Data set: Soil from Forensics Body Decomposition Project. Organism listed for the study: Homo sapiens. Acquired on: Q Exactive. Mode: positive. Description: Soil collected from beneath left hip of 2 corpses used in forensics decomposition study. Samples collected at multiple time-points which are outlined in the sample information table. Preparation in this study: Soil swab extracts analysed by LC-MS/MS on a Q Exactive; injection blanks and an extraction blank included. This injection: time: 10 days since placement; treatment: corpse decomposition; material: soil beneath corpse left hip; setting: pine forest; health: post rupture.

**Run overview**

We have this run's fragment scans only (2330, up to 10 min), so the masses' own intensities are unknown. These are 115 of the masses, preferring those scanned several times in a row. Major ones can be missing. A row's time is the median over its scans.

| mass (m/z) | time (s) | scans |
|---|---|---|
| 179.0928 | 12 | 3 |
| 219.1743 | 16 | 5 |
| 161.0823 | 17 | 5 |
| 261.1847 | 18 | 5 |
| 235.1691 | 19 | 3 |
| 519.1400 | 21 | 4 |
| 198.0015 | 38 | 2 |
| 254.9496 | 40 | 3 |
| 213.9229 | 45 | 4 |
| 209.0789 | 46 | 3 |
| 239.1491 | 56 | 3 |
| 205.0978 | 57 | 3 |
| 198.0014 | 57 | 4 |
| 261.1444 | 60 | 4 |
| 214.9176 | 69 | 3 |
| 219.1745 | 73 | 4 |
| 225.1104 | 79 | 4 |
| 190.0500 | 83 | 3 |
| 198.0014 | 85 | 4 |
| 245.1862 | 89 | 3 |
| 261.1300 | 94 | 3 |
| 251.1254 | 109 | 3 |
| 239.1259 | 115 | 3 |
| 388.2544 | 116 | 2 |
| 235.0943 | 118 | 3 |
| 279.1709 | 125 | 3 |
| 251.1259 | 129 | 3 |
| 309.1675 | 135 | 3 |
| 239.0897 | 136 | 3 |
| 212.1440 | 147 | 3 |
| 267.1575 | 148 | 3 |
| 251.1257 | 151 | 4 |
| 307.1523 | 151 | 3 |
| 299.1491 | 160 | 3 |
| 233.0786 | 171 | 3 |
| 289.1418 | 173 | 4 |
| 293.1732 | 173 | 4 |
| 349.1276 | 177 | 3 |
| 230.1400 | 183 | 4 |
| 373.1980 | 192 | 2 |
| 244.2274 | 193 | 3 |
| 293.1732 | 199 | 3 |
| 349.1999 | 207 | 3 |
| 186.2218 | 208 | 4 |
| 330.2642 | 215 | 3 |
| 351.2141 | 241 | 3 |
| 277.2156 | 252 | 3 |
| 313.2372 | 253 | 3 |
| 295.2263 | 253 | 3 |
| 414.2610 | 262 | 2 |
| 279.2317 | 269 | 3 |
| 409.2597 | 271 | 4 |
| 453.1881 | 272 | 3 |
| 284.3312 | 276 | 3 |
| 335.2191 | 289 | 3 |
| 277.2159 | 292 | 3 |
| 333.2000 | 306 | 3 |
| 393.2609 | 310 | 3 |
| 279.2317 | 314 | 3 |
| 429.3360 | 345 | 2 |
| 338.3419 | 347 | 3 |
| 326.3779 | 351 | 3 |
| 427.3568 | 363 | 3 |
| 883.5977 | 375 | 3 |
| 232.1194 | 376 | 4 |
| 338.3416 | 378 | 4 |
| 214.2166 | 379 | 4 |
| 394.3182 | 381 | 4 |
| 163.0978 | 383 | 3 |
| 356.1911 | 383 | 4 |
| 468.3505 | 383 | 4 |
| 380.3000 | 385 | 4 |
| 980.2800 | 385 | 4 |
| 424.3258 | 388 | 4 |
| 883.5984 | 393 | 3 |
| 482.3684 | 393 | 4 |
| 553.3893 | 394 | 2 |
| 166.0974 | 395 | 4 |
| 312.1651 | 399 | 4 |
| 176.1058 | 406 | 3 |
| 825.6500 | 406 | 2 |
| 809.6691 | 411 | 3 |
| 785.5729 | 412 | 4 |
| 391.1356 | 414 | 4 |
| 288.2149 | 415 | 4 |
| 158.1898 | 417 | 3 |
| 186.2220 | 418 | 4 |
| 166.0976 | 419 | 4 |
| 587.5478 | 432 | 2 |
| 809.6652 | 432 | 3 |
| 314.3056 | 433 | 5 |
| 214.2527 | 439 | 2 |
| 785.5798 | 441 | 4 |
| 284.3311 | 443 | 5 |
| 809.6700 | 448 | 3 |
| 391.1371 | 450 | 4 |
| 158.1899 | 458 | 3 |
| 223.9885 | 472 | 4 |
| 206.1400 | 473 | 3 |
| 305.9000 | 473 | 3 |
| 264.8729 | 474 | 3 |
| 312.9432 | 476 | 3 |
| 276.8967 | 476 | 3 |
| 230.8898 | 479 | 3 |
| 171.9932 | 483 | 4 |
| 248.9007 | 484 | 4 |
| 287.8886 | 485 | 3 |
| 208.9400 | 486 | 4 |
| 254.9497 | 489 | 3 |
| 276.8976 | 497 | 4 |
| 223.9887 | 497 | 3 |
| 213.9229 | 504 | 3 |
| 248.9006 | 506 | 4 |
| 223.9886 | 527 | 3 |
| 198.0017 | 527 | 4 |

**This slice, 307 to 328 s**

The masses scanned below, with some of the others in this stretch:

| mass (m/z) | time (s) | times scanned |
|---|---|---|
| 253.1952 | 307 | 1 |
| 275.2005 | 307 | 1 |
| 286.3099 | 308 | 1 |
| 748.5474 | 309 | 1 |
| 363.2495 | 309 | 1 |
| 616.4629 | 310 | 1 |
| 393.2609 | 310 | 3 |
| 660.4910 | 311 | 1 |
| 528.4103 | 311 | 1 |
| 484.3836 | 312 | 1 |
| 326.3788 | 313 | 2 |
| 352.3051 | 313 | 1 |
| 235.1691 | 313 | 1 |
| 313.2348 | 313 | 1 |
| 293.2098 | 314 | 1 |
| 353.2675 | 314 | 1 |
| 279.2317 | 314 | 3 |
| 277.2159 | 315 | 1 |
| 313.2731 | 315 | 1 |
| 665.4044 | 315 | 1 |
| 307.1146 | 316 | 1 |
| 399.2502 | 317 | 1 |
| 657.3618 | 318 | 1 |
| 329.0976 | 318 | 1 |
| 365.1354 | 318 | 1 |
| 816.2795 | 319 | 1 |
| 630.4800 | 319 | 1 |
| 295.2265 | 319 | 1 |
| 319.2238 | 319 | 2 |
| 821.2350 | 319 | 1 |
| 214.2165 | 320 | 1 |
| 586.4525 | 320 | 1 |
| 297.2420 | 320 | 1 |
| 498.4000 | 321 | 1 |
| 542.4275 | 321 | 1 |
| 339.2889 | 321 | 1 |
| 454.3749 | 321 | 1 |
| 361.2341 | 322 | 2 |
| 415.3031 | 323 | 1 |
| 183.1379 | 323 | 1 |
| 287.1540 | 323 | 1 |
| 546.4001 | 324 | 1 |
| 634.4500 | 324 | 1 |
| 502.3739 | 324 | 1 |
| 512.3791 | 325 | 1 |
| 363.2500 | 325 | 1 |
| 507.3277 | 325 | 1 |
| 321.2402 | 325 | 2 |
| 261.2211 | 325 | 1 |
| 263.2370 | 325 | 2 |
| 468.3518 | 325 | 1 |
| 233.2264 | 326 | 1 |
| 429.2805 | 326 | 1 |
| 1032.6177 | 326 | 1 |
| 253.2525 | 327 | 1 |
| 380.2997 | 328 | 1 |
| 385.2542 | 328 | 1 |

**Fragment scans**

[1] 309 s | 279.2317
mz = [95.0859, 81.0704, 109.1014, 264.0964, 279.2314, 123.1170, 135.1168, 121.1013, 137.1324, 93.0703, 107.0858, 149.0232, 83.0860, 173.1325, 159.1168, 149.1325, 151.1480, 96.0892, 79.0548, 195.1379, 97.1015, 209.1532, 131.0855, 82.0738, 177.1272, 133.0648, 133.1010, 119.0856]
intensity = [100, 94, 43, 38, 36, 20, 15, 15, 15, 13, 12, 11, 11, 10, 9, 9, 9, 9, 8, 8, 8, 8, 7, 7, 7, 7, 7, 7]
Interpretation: Likely the lipid FA 18:3 (C18H30O2, [M+H]+).
Peak formulas, by exact mass: 279.2314 C18H31O2+ (precursor) | 209.1532 C13H21O2+ | 195.1379 C12H19O2+ | 177.1272 C12H17O+ | 151.1480 C11H19+ | 149.1325 C11H17+ | 137.1324 C10H17+ | 135.1168 C10H15+ | 133.1010 C10H13+ | 133.0648 C9H9O+ | 131.0855 C10H11+ | 123.1170 C9H15+ | 121.1013 C9H13+ | 119.0856 C9H11+ | 109.1014 C8H13+ | 107.0858 C8H11+ | 97.1015 C7H13+ | 95.0859 C7H11+ | 93.0703 C7H9+ | 83.0860 C6H11+ | 81.0704 C6H9+ | 79.0548 C6H7+

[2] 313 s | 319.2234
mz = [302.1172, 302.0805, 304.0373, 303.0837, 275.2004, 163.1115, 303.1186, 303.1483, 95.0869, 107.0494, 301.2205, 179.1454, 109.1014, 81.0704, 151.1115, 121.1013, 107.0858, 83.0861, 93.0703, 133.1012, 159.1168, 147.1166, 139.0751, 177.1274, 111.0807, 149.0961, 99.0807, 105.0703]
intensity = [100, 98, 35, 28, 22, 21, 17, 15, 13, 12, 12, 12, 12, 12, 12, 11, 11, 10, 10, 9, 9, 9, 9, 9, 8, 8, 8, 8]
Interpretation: By mass alone: 121.1013 C9H13+, 109.1014 C8H13+, 107.0858 C8H11+, 105.0703 C8H9+, 93.0703 C7H9+, 83.0861 C6H11+, 81.0704 C6H9+. Formula: undetermined. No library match.

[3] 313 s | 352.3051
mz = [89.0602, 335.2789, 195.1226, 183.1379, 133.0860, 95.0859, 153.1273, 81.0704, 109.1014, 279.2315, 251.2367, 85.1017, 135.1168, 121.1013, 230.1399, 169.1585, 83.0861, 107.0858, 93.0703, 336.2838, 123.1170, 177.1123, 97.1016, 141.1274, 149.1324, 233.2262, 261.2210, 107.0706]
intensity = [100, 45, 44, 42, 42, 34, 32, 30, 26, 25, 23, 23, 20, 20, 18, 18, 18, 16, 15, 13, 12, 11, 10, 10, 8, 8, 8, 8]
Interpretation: Ion C18H42NO5+, likely [M+NH4]+ of C18H38O5; structure open. Likely class: Organooxygen compounds.
Peak formulas, by exact mass: 335.2789 C18H39O5+ | 251.2367 C17H31O+ | 233.2262 C17H29+ | 195.1226 C8H19O5+ | 183.1379 C11H19O2+ | 169.1585 C11H21O+ | 153.1273 C10H17O+ | 149.1324 C11H17+ | 141.1274 C9H17O+ | 135.1168 C10H15+ | 123.1170 C9H15+ | 121.1013 C9H13+ | 109.1014 C8H13+ | 107.0858 C8H11+ | 107.0706 C4H11O3+ | 97.1016 C7H13+ | 95.0859 C7H11+ | 93.0703 C7H9+ | 85.1017 C6H13+ | 83.0861 C6H11+ | 81.0704 C6H9+
Candidates for C18H38O5 [M+NH4]+, with the chance of each: 2-[2-[2-(2-decoxyethoxy)ethoxy]ethoxy]ethanol, CCCCCCCCCCOCCOCCOCCOCCO: 0.13 | something else: 0.87

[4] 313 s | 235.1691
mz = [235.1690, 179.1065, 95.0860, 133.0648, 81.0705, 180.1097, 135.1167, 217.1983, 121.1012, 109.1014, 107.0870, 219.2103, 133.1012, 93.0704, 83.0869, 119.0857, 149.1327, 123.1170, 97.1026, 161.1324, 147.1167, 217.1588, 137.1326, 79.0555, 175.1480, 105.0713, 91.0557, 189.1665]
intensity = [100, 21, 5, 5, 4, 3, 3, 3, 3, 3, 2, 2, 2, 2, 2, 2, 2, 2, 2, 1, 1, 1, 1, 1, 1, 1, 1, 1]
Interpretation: Ion C15H23O2+, likely [M+H]+ of C15H22O2; structure open.
Peak formulas, by exact mass: 235.1690 C15H23O2+ (precursor) | 217.1588 C15H21O+ | 179.1065 C11H15O2+ | 175.1480 C13H19+ | 161.1324 C12H17+ | 149.1327 C11H17+ | 147.1167 C11H15+ | 137.1326 C10H17+ | 135.1167 C10H15+ | 133.1012 C10H13+ | 133.0648 C9H9O+ | 123.1170 C9H15+ | 121.1012 C9H13+ | 119.0857 C9H11+ | 109.1014 C8H13+ | 95.0860 C7H11+ | 93.0704 C7H9+ | 81.0705 C6H9+
Candidates for C15H22O2 [M+H]+, with the chance of each: 3,5-Ditert-butyl-4-hydroxybenzaldehyde, CC(C)(C)c1cc(C=O)cc(C(C)(C)C)c1O: 0.48 | 3,5-Di-tert-butylsalicylaldehyde, CC(C)(C)c1cc(C=O)c(O)c(C(C)(C)C)c1: 0.22 | 3,5-Di-tert-butylbenzoic acid, CC(C)(C)c1cc(C(=O)O)cc(C(C)(C)C)c1: 0.03 | something else: 0.27

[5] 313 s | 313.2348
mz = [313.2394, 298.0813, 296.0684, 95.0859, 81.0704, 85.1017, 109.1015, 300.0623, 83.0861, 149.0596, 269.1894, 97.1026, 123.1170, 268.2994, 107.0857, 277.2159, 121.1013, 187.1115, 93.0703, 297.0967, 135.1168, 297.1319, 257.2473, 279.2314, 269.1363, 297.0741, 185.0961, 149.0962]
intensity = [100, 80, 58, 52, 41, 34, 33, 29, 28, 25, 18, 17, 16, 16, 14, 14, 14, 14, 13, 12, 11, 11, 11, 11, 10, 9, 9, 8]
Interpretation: Best ion formula, uncertain: C18H33O4+. Another ion of the same compound would help confirm this.
Peak formulas, by exact mass: 313.2394 C18H33O4+ (precursor) | 277.2159 C18H29O2+ | 257.2473 C16H33O2+ | 149.0962 C10H13O+ | 149.0596 C9H9O2+ | 135.1168 C10H15+ | 123.1170 C9H15+ | 121.1013 C9H13+ | 109.1015 C8H13+ | 107.0857 C8H11+ | 95.0859 C7H11+ | 93.0703 C7H9+ | 85.1017 C6H13+ | 83.0861 C6H11+ | 81.0704 C6H9+

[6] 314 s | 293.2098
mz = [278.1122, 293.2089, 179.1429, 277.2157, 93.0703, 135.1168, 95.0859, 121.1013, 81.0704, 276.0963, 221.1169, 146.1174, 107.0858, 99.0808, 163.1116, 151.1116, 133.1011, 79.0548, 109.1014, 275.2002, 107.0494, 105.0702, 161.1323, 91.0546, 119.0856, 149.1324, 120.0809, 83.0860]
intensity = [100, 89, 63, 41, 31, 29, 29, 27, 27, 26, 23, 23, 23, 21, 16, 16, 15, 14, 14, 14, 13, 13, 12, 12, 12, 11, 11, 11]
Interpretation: Losses from the precursor: H2O to 275.2002. By mass alone: 161.1323 C12H17+, 149.1324 C11H17+, 135.1168 C10H15+, 133.1011 C10H13+, 121.1013 C9H13+, 119.0856 C9H11+, 109.1014 C8H13+, 107.0858 C8H11+, 105.0702 C8H9+, 95.0859 C7H11+, 93.0703 C7H9+, 91.0546 C7H7+, 83.0860 C6H11+, 81.0704 C6H9+, 79.0548 C6H7+. Formula: undetermined. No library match.

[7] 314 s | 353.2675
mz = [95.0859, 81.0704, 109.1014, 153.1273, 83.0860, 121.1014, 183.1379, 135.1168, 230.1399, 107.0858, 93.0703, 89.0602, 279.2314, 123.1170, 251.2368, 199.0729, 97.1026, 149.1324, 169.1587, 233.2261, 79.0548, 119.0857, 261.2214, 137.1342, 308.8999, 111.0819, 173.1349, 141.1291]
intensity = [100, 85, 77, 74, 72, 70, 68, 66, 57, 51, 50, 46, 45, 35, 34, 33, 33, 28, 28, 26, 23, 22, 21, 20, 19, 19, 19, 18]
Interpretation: By mass alone: 149.1324 C11H17+, 135.1168 C10H15+, 123.1170 C9H15+, 121.1014 C9H13+, 119.0857 C9H11+, 109.1014 C8H13+, 107.0858 C8H11+, 95.0859 C7H11+, 93.0703 C7H9+, 89.0602 C4H9O2+, 83.0860 C6H11+, 81.0704 C6H9+, 79.0548 C6H7+. Formula: undetermined. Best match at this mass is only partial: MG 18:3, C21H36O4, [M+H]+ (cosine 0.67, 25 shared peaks).

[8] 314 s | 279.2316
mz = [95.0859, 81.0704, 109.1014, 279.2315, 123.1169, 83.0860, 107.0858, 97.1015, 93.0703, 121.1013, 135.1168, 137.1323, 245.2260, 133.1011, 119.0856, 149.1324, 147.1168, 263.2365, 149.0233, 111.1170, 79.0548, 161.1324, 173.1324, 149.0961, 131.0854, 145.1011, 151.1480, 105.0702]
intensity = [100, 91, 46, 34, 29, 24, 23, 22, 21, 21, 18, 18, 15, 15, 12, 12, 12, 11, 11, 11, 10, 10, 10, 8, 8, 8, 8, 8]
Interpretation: Composition C18H31O2+; not identified further. Likely class: Fatty Acyls.
Peak formulas, by exact mass: 279.2315 C18H31O2+ (precursor) | 161.1324 C12H17+ | 151.1480 C11H19+ | 149.1324 C11H17+ | 149.0961 C10H13O+ | 147.1168 C11H15+ | 145.1011 C11H13+ | 137.1323 C10H17+ | 135.1168 C10H15+ | 133.1011 C10H13+ | 131.0854 C10H11+ | 123.1169 C9H15+ | 121.1013 C9H13+ | 119.0856 C9H11+ | 111.1170 C8H15+ | 109.1014 C8H13+ | 107.0858 C8H11+ | 105.0702 C8H9+ | 97.1015 C7H13+ | 95.0859 C7H11+ | 93.0703 C7H9+ | 83.0860 C6H11+ | 81.0704 C6H9+ | 79.0548 C6H7+

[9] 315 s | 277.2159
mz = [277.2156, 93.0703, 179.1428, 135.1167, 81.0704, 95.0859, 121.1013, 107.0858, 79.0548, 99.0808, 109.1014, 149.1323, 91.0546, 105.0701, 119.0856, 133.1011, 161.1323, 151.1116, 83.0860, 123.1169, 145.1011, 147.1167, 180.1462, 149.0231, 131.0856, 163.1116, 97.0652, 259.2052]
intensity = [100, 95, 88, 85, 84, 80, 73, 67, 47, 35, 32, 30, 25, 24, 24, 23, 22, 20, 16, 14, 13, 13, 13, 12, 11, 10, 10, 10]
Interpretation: Composition C18H29O2+; not identified further. Possibly formed in the source.
Peak formulas, by exact mass: 277.2156 C18H29O2+ (precursor) | 259.2052 C18H27O+ | 179.1428 C12H19O+ | 163.1116 C11H15O+ | 161.1323 C12H17+ | 151.1116 C10H15O+ | 149.1323 C11H17+ | 147.1167 C11H15+ | 145.1011 C11H13+ | 135.1167 C10H15+ | 133.1011 C10H13+ | 131.0856 C10H11+ | 123.1169 C9H15+ | 121.1013 C9H13+ | 119.0856 C9H11+ | 109.1014 C8H13+ | 107.0858 C8H11+ | 105.0701 C8H9+ | 99.0808 C6H11O+ | 97.0652 C6H9O+ | 95.0859 C7H11+ | 93.0703 C7H9+ | 91.0546 C7H7+ | 83.0860 C6H11+ | 81.0704 C6H9+ | 79.0548 C6H7+

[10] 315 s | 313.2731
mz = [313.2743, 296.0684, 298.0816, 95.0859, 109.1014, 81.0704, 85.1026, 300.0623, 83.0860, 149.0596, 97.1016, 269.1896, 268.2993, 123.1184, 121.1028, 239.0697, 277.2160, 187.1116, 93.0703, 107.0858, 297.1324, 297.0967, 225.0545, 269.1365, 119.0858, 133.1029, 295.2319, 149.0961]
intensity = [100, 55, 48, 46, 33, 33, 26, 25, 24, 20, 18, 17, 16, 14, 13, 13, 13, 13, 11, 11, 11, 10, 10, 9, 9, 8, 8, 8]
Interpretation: Composition C19H37O3+; not identified further.

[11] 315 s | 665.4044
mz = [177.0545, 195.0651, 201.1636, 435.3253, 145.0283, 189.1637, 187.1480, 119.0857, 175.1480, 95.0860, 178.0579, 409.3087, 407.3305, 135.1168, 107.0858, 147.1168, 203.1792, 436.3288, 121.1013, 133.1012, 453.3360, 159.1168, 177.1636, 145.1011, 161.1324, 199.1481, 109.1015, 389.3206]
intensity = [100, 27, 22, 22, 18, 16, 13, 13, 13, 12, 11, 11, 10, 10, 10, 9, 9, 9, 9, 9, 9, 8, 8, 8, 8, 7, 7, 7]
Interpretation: Tentatively 3-O-trans-Feruloyleuscaphic acid, COc1cc(C=CC(=O)OC2C(O)CC3(C)C(CCC4(C)C3CC=C3C5C(C(=O)O)(CCC(C)C5(C)O)CCC34C)C2(C)C)ccc1O or a related isomer (C40H56O8, [M+H]+). Likely class: Prenol lipids.
Peak formulas, by exact mass: 453.3360 C30H45O3+ | 435.3253 C30H43O2+ | 409.3087 C28H41O2+ | 407.3305 C29H43O+ | 389.3206 C29H41+ | 203.1792 C15H23+ | 201.1636 C15H21+ | 199.1481 C15H19+ | 195.0651 C10H11O4+ | 189.1637 C14H21+ | 187.1480 C14H19+ | 177.1636 C13H21+ | 177.0545 C10H9O3+ | 175.1480 C13H19+ | 161.1324 C12H17+ | 159.1168 C12H15+ | 147.1168 C11H15+ | 145.1011 C11H13+ | 145.0283 C9H5O2+ | 135.1168 C10H15+ | 133.1012 C10H13+ | 121.1013 C9H13+ | 119.0857 C9H11+ | 109.1015 C8H13+ | 107.0858 C8H11+ | 95.0860 C7H11+
Candidates for C40H56O8 [M+H]+, with the chance of each: 3-O-trans-Feruloyleuscaphic acid, COc1cc(C=CC(=O)OC2C(O)CC3(C)C(CCC4(C)C3CC=C3C5C(C(=O)O)(CCC(C)C5(C)O)CCC34C)C2(C)C)ccc1O: 0.14 | COc1cc(C=CC(=O)OCC2(C)C(O)CCC3(C)C2CCC2(C)C3CC=C3C4C(C(=O)O)(CCC(C)C4(C)O)CCC32C)ccc1O: 0.13 | something else: 0.73

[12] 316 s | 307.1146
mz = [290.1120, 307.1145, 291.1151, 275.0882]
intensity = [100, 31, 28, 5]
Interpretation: Candidate ion formulas, none certain: C20H19OS+, score 0.27. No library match.

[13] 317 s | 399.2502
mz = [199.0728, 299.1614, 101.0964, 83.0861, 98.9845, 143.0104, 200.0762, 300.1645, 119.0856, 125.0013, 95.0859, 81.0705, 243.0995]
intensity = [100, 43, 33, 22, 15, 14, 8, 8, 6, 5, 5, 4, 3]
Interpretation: Formula C18H39O7P, ion [M+H]+. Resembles Tri(butoxyethyl)phosphate (CCCCOCCOP(=O)(OCCOCCCC)OCCOCCCC) but not peak for peak; possibly an isomer. Compound class: Organic acids and derivatives > Organic phosphoric acids and derivatives.
Peak formulas, by exact mass: 299.1614 C12H28O6P+ | 243.0995 C8H20O6P+ | 199.0728 C6H16O5P+ | 143.0104 C2H8O5P+ | 101.0964 C6H13O+ | 98.9845 H4O4P+ | 83.0861 C6H11+

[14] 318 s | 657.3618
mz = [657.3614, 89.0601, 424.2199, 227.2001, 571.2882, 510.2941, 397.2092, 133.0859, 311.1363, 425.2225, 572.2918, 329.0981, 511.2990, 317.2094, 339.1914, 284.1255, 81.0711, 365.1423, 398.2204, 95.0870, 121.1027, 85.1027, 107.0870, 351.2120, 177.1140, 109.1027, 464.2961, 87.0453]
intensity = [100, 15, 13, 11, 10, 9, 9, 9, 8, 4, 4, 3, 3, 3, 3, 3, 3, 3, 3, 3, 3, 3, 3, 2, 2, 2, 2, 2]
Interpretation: By mass alone: 89.0601 C4H9O2+. Formula: undetermined. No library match.

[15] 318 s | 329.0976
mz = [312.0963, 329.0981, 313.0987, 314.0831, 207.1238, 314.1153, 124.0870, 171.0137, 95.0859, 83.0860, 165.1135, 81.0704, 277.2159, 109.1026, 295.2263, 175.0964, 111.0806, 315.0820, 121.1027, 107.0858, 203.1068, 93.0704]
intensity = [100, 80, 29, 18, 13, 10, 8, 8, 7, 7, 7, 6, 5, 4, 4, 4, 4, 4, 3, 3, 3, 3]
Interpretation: By mass alone: 95.0859 C7H11+, 83.0860 C6H11+, 81.0704 C6H9+. Candidate ion formulas, none certain: C13H17N2O8+, score 0.15. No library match.

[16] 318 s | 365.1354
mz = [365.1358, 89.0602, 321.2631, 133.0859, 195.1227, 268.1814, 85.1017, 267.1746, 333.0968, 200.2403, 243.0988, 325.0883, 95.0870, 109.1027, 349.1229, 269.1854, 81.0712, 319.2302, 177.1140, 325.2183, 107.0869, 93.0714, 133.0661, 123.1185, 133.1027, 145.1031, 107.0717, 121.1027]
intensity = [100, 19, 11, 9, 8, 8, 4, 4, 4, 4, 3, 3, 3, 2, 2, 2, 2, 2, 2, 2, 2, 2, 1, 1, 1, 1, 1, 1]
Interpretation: Best ion formula, uncertain: C20H22NaO5+. A better scan would help confirm this.

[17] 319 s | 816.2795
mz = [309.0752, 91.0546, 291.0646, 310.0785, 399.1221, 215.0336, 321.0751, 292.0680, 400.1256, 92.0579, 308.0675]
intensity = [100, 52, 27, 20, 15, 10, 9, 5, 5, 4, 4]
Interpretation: Best ion formula, uncertain: C50H42NO10+.
Peak formulas, by exact mass: 399.1221 C25H19O5+ | 321.0751 C19H13O5+ | 309.0752 C18H13O5+ | 291.0646 C18H11O4+ | 215.0336 C12H7O4+ | 91.0546 C7H7+
Candidates for C50H38O10 [M+NH4]+, with the chance of each: O=C(Cc1ccccc1)Oc1c(OC(=O)Cc2ccccc2)c(-c2ccc(O)cc2)c(OC(=O)Cc2ccccc2)c(OC(=O)Cc2ccccc2)c1-c1ccc(O)cc1: 0.45 | something else: 0.55

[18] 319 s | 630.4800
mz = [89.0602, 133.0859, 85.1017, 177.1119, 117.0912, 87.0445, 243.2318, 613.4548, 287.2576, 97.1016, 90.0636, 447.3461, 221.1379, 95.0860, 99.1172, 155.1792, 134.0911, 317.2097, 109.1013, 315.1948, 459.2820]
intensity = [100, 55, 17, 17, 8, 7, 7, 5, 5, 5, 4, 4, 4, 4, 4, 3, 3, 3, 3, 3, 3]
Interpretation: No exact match. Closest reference: Polidocanol, CCCCCCCCCCCCOCCOCCOCCOCCOCCOCCOCCOCCOCCO ([M+NH4]+ 600.4681), shifted by +30.0106 (+CH2O). Formula C31H64O11, [M+NH4]+. Treat the relationship as a lead only.
Peak formulas, by exact mass: 613.4548 C31H65O11+ | 287.2576 C17H35O3+ | 243.2318 C15H31O2+ | 221.1379 C10H21O5+ | 177.1119 C8H17O4+ | 133.0859 C6H13O3+ | 117.0912 C6H13O2+ | 99.1172 C7H15+ | 97.1016 C7H13+ | 89.0602 C4H9O2+ | 87.0445 C4H7O2+ | 85.1017 C6H13+

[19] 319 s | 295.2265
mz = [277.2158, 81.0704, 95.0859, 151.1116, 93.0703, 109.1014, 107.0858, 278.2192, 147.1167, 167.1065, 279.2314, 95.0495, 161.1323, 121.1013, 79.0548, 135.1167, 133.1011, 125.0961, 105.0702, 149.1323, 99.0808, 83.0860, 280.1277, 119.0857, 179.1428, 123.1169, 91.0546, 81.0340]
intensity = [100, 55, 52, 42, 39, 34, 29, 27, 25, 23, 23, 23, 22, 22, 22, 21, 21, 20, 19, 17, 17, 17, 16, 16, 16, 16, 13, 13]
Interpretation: Composition C18H31O3+; not identified further. Likely class: Fatty Acyls.
Peak formulas, by exact mass: 277.2158 C18H29O2+ | 179.1428 C12H19O+ | 167.1065 C10H15O2+ | 161.1323 C12H17+ | 151.1116 C10H15O+ | 149.1323 C11H17+ | 147.1167 C11H15+ | 135.1167 C10H15+ | 133.1011 C10H13+ | 125.0961 C8H13O+ | 123.1169 C9H15+ | 121.1013 C9H13+ | 119.0857 C9H11+ | 109.1014 C8H13+ | 107.0858 C8H11+ | 105.0702 C8H9+ | 99.0808 C6H11O+ | 95.0859 C7H11+ | 95.0495 C6H7O+ | 93.0703 C7H9+ | 91.0546 C7H7+ | 83.0860 C6H11+ | 81.0704 C6H9+ | 81.0340 C5H5O+ | 79.0548 C6H7+

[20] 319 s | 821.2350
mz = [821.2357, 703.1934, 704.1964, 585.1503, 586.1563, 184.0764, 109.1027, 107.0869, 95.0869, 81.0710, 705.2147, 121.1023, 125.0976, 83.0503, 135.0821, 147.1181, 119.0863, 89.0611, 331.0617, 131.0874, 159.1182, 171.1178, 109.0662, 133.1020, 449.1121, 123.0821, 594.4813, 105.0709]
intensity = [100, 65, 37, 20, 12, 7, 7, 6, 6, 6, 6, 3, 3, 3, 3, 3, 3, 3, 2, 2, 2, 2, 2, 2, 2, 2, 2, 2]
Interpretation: Best ion formula, uncertain: C50H38NaO10+.
Peak formulas, by exact mass: 821.2357 C50H38NaO10+ (precursor) | 147.1181 C11H15+ | 121.1023 C9H13+ | 119.0863 C9H11+ | 83.0503 C5H7O+ | 81.0710 C6H9+
Candidates for C50H38O10 [M+Na]+, with the chance of each: O=C(Cc1ccccc1)Oc1c(OC(=O)Cc2ccccc2)c(-c2ccc(O)cc2)c(OC(=O)Cc2ccccc2)c(OC(=O)Cc2ccccc2)c1-c1ccc(O)cc1: 0.42 | something else: 0.58

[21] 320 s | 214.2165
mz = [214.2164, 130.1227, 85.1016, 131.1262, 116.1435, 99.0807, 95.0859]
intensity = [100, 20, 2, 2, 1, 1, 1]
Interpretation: Ion C13H28NO+, likely [M+H]+ of C13H27NO; structure open.
Peak formulas, by exact mass: 214.2164 C13H28NO+ (precursor) | 130.1227 C7H16NO+ | 116.1435 C7H18N+ | 99.0807 C6H11O+ | 95.0859 C7H11+ | 85.1016 C6H13+

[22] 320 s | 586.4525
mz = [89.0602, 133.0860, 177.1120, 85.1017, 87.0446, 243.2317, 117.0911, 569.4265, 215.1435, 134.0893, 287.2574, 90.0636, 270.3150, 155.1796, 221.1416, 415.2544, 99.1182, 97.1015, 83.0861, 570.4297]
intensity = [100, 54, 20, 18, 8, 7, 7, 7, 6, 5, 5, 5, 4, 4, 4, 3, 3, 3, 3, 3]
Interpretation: Tentatively CCCCCCCCCCCOCCOCCOCCOCCOCCOCCOCCOCCOCCO or a related isomer (C29H60O10, [M+NH4]+). Likely class: Organooxygen compounds.
Peak formulas, by exact mass: 569.4265 C29H61O10+ | 287.2574 C17H35O3+ | 270.3150 C18H40N+ | 243.2317 C15H31O2+ | 215.1435 C15H19O+ | 177.1120 C8H17O4+ | 133.0860 C6H13O3+ | 117.0911 C6H13O2+ | 89.0602 C4H9O2+ | 87.0446 C4H7O2+ | 85.1017 C6H13+

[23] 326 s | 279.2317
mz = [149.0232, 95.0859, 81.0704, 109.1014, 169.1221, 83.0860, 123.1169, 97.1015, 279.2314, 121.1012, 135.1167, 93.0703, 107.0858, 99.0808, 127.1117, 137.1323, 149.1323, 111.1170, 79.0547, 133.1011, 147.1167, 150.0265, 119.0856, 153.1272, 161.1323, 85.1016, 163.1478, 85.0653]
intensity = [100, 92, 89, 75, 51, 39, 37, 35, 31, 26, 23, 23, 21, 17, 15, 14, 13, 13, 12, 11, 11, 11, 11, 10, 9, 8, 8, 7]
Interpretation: Composition C18H31O2+; not identified further. Likely class: Fatty Acyls.
Peak formulas, by exact mass: 279.2314 C18H31O2+ (precursor) | 169.1221 C10H17O2+ | 163.1478 C12H19+ | 161.1323 C12H17+ | 153.1272 C10H17O+ | 149.1323 C11H17+ | 147.1167 C11H15+ | 137.1323 C10H17+ | 135.1167 C10H15+ | 133.1011 C10H13+ | 127.1117 C8H15O+ | 123.1169 C9H15+ | 121.1012 C9H13+ | 119.0856 C9H11+ | 111.1170 C8H15+ | 109.1014 C8H13+ | 107.0858 C8H11+ | 99.0808 C6H11O+ | 97.1015 C7H13+ | 95.0859 C7H11+ | 93.0703 C7H9+ | 85.1016 C6H13+ | 85.0653 C5H9O+ | 83.0860 C6H11+ | 81.0704 C6H9+ | 79.0547 C6H7+

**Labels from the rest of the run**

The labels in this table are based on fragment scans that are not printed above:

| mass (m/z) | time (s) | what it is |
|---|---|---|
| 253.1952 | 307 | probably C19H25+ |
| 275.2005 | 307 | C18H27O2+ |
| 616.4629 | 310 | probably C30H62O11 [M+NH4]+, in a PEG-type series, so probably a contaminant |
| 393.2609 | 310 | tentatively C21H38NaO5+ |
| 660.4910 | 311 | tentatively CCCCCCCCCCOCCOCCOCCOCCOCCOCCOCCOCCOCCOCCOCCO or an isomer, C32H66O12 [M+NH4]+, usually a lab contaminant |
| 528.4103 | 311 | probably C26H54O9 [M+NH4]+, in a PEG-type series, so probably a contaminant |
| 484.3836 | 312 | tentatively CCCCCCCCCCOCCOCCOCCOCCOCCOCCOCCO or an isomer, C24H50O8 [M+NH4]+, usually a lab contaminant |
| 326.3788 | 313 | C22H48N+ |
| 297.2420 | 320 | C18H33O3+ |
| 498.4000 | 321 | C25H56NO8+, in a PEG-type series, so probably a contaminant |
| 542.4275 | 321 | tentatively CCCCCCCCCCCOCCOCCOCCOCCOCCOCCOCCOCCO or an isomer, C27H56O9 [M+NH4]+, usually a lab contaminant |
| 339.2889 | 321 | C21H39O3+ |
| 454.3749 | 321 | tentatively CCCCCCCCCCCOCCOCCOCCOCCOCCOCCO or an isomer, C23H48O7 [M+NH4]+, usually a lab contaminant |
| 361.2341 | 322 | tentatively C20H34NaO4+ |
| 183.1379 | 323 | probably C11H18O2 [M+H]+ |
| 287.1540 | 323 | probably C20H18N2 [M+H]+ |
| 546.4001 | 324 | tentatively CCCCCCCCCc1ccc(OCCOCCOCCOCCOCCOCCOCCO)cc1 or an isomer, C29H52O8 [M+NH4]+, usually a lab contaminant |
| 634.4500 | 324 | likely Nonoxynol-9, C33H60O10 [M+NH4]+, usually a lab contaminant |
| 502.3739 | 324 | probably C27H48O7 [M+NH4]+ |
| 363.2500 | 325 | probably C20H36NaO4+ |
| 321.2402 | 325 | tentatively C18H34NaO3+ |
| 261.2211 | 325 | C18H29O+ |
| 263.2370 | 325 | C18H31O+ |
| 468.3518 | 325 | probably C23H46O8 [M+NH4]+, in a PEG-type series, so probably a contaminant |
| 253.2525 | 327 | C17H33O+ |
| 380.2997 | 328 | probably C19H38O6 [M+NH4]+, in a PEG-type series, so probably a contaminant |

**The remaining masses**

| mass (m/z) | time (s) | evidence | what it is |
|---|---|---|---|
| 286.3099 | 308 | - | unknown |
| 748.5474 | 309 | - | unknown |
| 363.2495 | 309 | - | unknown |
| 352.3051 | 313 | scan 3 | probably C18H38O5 [M+NH4]+, in a PEG-type series, so probably a contaminant |
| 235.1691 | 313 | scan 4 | probably C15H22O2 [M+H]+ |
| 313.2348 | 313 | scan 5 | tentatively C18H33O4+ |
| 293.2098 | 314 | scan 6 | unknown |
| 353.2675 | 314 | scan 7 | unknown |
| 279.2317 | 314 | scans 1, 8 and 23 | likely FA 18:3, C18H30O2 [M+H]+ |
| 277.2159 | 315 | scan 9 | C18H29O2+ |
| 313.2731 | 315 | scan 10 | probably C19H37O3+ |
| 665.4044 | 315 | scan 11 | tentatively 3-O-trans-Feruloyleuscaphic acid or an isomer, C40H56O8 [M+H]+ |
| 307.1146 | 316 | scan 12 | unknown |
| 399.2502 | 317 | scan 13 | tentatively Tri(butoxyethyl)phosphate or an isomer, C18H39O7P [M+H]+, usually a lab contaminant |
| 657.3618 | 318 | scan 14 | unknown |
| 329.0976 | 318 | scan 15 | unknown |
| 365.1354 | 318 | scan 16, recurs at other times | tentatively C20H22NaO5+ (perhaps background, or a peak's tail) |
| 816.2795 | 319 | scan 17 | tentatively C50H42NO10+ |
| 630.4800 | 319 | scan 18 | probably C31H64O11 [M+NH4]+, in a PEG-type series, so probably a contaminant |
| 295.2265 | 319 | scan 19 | C18H31O3+ |
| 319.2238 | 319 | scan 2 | unknown |
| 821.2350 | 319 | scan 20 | tentatively C50H38NaO10+ |
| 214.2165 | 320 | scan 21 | probably C13H27NO [M+H]+ |
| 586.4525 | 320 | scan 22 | tentatively CCCCCCCCCCCOCCOCCOCCOCCOCCOCCOCCOCCOCCO or an isomer, C29H60O10 [M+NH4]+, usually a lab contaminant |
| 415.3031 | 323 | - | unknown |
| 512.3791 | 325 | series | probably a PEG-type polymer or detergent, one of a series with steps of C2H4O |
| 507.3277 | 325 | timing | probably [M+Na]+ of the molecule that gives 502.3739 (C27H48O7) |
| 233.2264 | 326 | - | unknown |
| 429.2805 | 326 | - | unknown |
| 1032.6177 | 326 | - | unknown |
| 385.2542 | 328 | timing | probably [M+Na]+ of the molecule that gives 380.2997 (C19H38O6), in a PEG-type series, so probably a contaminant |

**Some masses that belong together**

- At 324 s, 2 masses probably come from one molecule, C27H48O7: 502.3739 [M+NH4]+ and 507.3277 [M+Na]+.
- At 328 s, 2 masses probably come from one molecule, C19H38O6, in a PEG-type series, so probably a contaminant: 380.2997 [M+NH4]+ and 385.2542 [M+Na]+.